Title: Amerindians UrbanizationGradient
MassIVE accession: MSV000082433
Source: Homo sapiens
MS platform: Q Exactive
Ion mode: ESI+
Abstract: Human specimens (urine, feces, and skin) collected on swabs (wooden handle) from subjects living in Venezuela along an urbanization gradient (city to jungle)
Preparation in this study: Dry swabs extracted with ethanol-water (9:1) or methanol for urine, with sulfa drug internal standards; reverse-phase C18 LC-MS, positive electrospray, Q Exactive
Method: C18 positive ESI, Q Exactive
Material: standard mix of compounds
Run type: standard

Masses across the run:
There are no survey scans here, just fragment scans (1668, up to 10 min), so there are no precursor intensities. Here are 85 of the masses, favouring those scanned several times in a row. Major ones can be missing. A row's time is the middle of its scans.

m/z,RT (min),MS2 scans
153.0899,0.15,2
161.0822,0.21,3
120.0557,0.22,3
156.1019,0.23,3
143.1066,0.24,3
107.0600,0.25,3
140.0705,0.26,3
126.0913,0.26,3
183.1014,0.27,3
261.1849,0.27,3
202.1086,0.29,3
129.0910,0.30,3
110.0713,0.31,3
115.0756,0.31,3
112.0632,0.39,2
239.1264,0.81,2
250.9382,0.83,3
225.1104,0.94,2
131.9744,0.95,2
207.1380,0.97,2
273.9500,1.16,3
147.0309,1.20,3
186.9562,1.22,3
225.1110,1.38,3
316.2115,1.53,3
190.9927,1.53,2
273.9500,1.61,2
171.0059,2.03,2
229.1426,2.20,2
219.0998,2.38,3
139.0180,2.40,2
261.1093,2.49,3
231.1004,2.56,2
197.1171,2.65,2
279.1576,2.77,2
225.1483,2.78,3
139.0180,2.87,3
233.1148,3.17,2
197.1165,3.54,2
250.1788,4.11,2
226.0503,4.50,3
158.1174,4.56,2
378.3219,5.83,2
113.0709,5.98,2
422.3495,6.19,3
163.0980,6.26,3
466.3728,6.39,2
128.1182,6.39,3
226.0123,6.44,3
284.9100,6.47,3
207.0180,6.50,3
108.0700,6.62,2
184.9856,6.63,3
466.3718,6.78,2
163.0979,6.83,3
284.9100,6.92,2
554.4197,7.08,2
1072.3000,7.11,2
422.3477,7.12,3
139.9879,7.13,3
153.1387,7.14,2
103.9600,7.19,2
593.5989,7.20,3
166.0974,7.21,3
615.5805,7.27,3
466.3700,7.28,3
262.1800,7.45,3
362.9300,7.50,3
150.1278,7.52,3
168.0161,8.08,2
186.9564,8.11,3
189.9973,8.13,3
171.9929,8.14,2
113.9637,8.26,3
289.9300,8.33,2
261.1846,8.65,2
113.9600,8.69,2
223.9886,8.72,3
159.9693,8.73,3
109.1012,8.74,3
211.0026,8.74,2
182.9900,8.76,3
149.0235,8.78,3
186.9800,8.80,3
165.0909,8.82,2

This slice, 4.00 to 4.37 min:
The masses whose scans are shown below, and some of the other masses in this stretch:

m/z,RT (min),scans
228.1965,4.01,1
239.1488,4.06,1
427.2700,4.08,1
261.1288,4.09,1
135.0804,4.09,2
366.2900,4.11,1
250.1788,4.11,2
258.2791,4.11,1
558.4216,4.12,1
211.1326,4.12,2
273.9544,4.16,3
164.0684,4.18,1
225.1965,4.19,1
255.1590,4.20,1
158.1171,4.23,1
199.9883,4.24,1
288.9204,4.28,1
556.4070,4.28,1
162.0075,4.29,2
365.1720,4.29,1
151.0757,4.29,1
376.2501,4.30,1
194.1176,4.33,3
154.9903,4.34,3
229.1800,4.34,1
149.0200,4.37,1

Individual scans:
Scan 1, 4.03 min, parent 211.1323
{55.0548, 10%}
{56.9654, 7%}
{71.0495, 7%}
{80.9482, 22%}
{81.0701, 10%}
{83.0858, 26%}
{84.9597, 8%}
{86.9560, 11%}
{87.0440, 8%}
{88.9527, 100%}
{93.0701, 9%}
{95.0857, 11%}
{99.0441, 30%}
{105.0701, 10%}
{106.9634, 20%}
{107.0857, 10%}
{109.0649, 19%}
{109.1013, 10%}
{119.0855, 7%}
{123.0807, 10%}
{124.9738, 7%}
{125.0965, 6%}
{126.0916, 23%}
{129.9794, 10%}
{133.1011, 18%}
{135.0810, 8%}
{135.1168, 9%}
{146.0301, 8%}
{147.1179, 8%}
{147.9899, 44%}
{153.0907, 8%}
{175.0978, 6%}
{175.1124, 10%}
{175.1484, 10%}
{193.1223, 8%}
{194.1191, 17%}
Likely formula C12H18O3 ([M+H]+, ion C12H19O3+). Much of the strong signal is not assigned to this ion.

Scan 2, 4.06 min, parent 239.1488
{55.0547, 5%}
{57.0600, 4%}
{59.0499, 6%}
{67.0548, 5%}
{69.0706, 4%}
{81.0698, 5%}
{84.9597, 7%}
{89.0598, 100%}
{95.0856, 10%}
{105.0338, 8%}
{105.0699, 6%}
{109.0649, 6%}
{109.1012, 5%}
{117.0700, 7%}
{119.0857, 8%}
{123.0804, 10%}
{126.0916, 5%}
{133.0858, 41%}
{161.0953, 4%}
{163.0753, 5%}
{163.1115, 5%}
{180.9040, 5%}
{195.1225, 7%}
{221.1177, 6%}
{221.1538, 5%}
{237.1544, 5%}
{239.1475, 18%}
Likely pentaethylene glycol, OCCOCCOCCOCCOCCO (C10H22O6, [M+H]+). (p = 0.74).
Peak formulas, by exact mass: 55.0547: C4H7+; 59.0499: C3H7O+; 67.0548: C5H7+; 69.0706: C5H9+; 81.0698: C6H9+; 89.0598: C4H9O2+ (*CCOCCO); 95.0856: C7H11+; 105.0338: C7H5O+; 105.0699: C8H9+; 109.0649: C7H9O+; 109.1012: C8H13+; 117.0700: C9H9+; 119.0857: C9H11+; 123.0804: C8H11O+; 133.0858: C6H13O3+ (*CCOCCOCCO); 195.1225: C8H19O5+; 239.1475: C10H23O6+ precursor
Chance of each structure for C10H22O6 [M+H]+: pentaethylene glycol, OCCOCCOCCOCCOCCO 74%; not listed 26%

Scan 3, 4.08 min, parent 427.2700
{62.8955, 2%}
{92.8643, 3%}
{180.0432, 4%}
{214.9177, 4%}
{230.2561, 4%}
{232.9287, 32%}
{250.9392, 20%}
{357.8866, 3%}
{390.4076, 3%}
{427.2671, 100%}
Tentative composition C23H39O7+. A better scan would help confirm this.

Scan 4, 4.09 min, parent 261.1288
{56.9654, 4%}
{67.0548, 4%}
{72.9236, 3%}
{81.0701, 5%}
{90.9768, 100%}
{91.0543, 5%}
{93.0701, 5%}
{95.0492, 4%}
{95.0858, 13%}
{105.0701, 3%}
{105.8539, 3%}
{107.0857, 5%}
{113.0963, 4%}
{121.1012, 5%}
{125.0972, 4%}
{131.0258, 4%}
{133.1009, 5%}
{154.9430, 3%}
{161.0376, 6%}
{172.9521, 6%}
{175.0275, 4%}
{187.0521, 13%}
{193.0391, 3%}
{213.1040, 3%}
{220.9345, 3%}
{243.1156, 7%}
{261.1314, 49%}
Ion formula C10H22NaO6+; adduct and structure open. This ion alone may not settle the call. Much of the strong signal is not assigned to this ion.

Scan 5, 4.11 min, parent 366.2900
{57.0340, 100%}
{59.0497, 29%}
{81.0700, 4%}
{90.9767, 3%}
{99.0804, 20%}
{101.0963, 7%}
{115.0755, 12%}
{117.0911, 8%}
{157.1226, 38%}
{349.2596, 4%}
By mass alone: 59.0497 C3H7O+, 57.0340 C3H5O+.

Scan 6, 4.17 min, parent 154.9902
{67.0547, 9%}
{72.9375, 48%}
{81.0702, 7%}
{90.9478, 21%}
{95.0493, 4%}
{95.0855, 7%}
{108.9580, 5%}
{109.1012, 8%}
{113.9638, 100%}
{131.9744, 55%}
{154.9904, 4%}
Reads as inorganic or metal-containing ion. (p = 0.80)

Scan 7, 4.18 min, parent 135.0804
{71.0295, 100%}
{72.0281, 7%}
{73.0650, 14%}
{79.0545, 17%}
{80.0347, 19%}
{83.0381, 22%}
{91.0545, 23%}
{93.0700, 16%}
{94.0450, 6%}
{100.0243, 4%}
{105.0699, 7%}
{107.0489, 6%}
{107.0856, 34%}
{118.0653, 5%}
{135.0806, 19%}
Ion formula C9H11O+; adduct and structure open.

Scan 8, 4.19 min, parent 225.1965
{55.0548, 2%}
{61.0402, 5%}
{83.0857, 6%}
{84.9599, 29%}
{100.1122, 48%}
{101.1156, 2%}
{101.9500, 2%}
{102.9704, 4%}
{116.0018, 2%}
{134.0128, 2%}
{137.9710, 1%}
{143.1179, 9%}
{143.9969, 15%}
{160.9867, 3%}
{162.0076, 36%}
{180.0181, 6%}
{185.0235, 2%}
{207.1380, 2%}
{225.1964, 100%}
[M+H]+ of C13H24N2O: Dicyclohexylurea, O=C(NC1CCCCC1)NC1CCCCC1.

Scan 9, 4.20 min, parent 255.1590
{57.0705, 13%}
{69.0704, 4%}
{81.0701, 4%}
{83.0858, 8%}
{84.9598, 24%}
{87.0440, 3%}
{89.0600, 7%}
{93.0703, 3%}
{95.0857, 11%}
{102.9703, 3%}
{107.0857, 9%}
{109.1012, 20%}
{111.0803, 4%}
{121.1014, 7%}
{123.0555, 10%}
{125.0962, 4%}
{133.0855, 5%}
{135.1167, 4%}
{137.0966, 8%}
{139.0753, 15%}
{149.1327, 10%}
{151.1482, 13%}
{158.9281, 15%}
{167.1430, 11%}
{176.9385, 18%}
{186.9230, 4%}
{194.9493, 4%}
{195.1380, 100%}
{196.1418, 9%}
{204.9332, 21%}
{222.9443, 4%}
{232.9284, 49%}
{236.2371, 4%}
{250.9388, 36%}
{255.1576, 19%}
Likely formula C14H22O4 ([M+H]+, ion C14H23O4+). (p = 0.87).
Peak formulas, by exact mass: 57.0705: C4H9+; 69.0704: C5H9+; 81.0701: C6H9+; 83.0858: C6H11+; 95.0857: C7H11+; 107.0857: C8H11+; 109.1012: C8H13+; 111.0803: C7H11O+; 121.1014: C9H13+; 137.0966: C9H13O+; 139.0753: C8H11O2+; 149.1327: C11H17+; 151.1482: C11H19+; 167.1430: C11H19O+; 195.1380: C12H19O2+; 255.1576: C14H23O4+ precursor

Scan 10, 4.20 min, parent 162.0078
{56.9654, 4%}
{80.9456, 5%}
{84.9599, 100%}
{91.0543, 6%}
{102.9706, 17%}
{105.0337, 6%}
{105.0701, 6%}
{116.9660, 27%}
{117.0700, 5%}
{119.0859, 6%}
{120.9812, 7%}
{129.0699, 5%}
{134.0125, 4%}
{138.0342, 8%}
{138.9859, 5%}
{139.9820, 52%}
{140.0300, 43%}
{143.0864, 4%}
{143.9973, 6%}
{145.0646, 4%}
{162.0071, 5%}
Reads as inorganic or metal-containing ion. (p = 0.80)

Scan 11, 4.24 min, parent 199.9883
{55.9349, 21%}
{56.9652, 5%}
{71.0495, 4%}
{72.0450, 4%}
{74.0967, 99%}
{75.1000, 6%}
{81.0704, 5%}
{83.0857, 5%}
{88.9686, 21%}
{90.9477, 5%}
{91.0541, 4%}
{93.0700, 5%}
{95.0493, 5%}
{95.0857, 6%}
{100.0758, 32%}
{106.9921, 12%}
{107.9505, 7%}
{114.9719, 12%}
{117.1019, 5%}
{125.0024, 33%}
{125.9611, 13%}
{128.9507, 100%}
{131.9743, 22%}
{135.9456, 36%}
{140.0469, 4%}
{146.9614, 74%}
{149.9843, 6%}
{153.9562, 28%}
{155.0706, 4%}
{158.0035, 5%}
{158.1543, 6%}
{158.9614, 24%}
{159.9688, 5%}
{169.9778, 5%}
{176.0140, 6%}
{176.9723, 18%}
Reads as inorganic or metal-containing ion. (p = 0.80)

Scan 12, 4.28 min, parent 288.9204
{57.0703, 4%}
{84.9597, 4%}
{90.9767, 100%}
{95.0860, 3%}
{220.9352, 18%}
Reads as inorganic or metal-containing ion. (p = 0.80)

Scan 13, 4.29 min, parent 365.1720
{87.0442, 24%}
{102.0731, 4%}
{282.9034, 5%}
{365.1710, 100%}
Likely formula C21H26O4 ([M+Na]+, ion C21H26NaO4+). This ion alone may not settle the call. (p = 0.78).
Peak formulas, by exact mass: 87.0442: C4H7O2+; 365.1710: C21H26NaO4+ precursor

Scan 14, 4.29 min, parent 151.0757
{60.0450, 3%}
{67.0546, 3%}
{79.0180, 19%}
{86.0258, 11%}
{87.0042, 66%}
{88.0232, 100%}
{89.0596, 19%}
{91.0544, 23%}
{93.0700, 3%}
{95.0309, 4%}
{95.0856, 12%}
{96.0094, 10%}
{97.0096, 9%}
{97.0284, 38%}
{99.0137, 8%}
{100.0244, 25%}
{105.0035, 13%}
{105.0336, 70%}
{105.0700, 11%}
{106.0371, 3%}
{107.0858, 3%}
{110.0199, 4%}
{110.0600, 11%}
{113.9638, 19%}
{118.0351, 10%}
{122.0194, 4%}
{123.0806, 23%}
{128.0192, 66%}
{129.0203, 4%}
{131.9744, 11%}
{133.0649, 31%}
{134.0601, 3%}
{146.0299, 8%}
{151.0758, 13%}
Likely formula C9H10O2 ([M+H]+, ion C9H11O2+). Much of the strong signal is not assigned to this ion.

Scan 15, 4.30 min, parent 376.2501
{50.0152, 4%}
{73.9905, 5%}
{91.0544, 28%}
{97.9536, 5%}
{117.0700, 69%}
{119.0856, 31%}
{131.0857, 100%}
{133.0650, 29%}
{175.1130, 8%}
Tentative composition C20H35NNaO4+. This ion alone may not settle the call. (p = 0.75).
Peak formulas, by exact mass: 91.0544: C7H7+; 117.0700: C9H9+; 119.0856: C9H11+; 131.0857: C10H11+; 133.0650: C9H9O+; 175.1130: C12H15O+

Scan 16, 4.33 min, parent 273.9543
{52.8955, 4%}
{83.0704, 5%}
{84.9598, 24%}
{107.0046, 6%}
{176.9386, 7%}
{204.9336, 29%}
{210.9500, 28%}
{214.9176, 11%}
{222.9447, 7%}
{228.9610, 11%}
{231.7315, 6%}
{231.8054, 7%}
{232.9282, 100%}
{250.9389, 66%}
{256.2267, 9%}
Reads as inorganic or metal-containing ion. (p = 0.80)

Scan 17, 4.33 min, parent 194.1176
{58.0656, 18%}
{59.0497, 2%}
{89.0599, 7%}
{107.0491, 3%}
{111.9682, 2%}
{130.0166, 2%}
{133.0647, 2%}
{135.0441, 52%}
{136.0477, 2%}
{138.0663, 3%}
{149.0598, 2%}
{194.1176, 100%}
Tentatively (4-carboxyphenyl)methyl-trimethylazanium, C[N+](C)(C)Cc1ccc(C(=O)O)cc1 (C11H16NO2, [M]+). (p = 0.56).
Peak formulas, by exact mass: 58.0656: C3H8N+; 107.0491: C7H7O+; 133.0647: C9H9O+; 135.0441: C8H7O2+; 194.1176: C11H16NO2+ precursor
Chance of each structure for C11H16NO2 [M]+: (4-carboxyphenyl)methyl-trimethylazanium, C[N+](C)(C)Cc1ccc(C(=O)O)cc1 56%; (3-carboxyphenyl)methyl-trimethylazanium, C[N+](C)(C)Cc1cccc(C(=O)O)c1 6%; not listed 38%

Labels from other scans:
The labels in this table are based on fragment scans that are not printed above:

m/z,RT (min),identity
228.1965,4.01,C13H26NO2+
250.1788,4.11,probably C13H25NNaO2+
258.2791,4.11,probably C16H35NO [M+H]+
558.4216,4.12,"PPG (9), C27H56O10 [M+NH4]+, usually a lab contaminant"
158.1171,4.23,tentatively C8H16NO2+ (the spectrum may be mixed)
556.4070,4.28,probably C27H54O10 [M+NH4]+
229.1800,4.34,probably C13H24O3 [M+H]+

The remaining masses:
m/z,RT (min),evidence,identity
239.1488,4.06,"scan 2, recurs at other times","likely pentaethylene glycol, C10H22O6 [M+H]+, usually a lab contaminant (perhaps background, or a peak's tail)"
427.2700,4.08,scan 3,tentatively C23H39O7+
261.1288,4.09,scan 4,probably C10H22NaO6+ (the spectrum may be mixed)
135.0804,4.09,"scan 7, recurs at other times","probably C9H11O+ (perhaps background, or a peak's tail)"
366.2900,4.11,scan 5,unassigned
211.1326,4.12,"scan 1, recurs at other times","probably C12H18O3 [M+H]+ (the spectrum may be mixed) (perhaps background, or a peak's tail)"
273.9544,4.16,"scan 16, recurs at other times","probably an inorganic or metal-containing ion (perhaps background, or a peak's tail)"
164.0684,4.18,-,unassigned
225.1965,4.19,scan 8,"likely Dicyclohexylurea, C13H24N2O [M+H]+, usually a lab contaminant"
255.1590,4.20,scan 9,probably C14H22O4 [M+H]+
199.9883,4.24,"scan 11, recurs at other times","probably an inorganic or metal-containing ion (perhaps background, or a peak's tail)"
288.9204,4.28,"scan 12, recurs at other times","probably an inorganic or metal-containing ion (perhaps background, or a peak's tail)"
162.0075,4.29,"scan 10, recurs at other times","probably an inorganic or metal-containing ion (perhaps background, or a peak's tail)"
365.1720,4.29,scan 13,probably C21H26O4 [M+Na]+
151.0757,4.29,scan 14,probably C9H10O2 [M+H]+ (the spectrum may be mixed)
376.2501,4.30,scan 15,tentatively C20H35NNaO4+
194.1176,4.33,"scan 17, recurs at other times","tentatively (4-carboxyphenyl)methyl-trimethylazanium, C11H16NO2 [M]+, usually a lab contaminant (perhaps background, or a peak's tail)"
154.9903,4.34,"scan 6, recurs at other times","probably an inorganic or metal-containing ion (perhaps background, or a peak's tail)"
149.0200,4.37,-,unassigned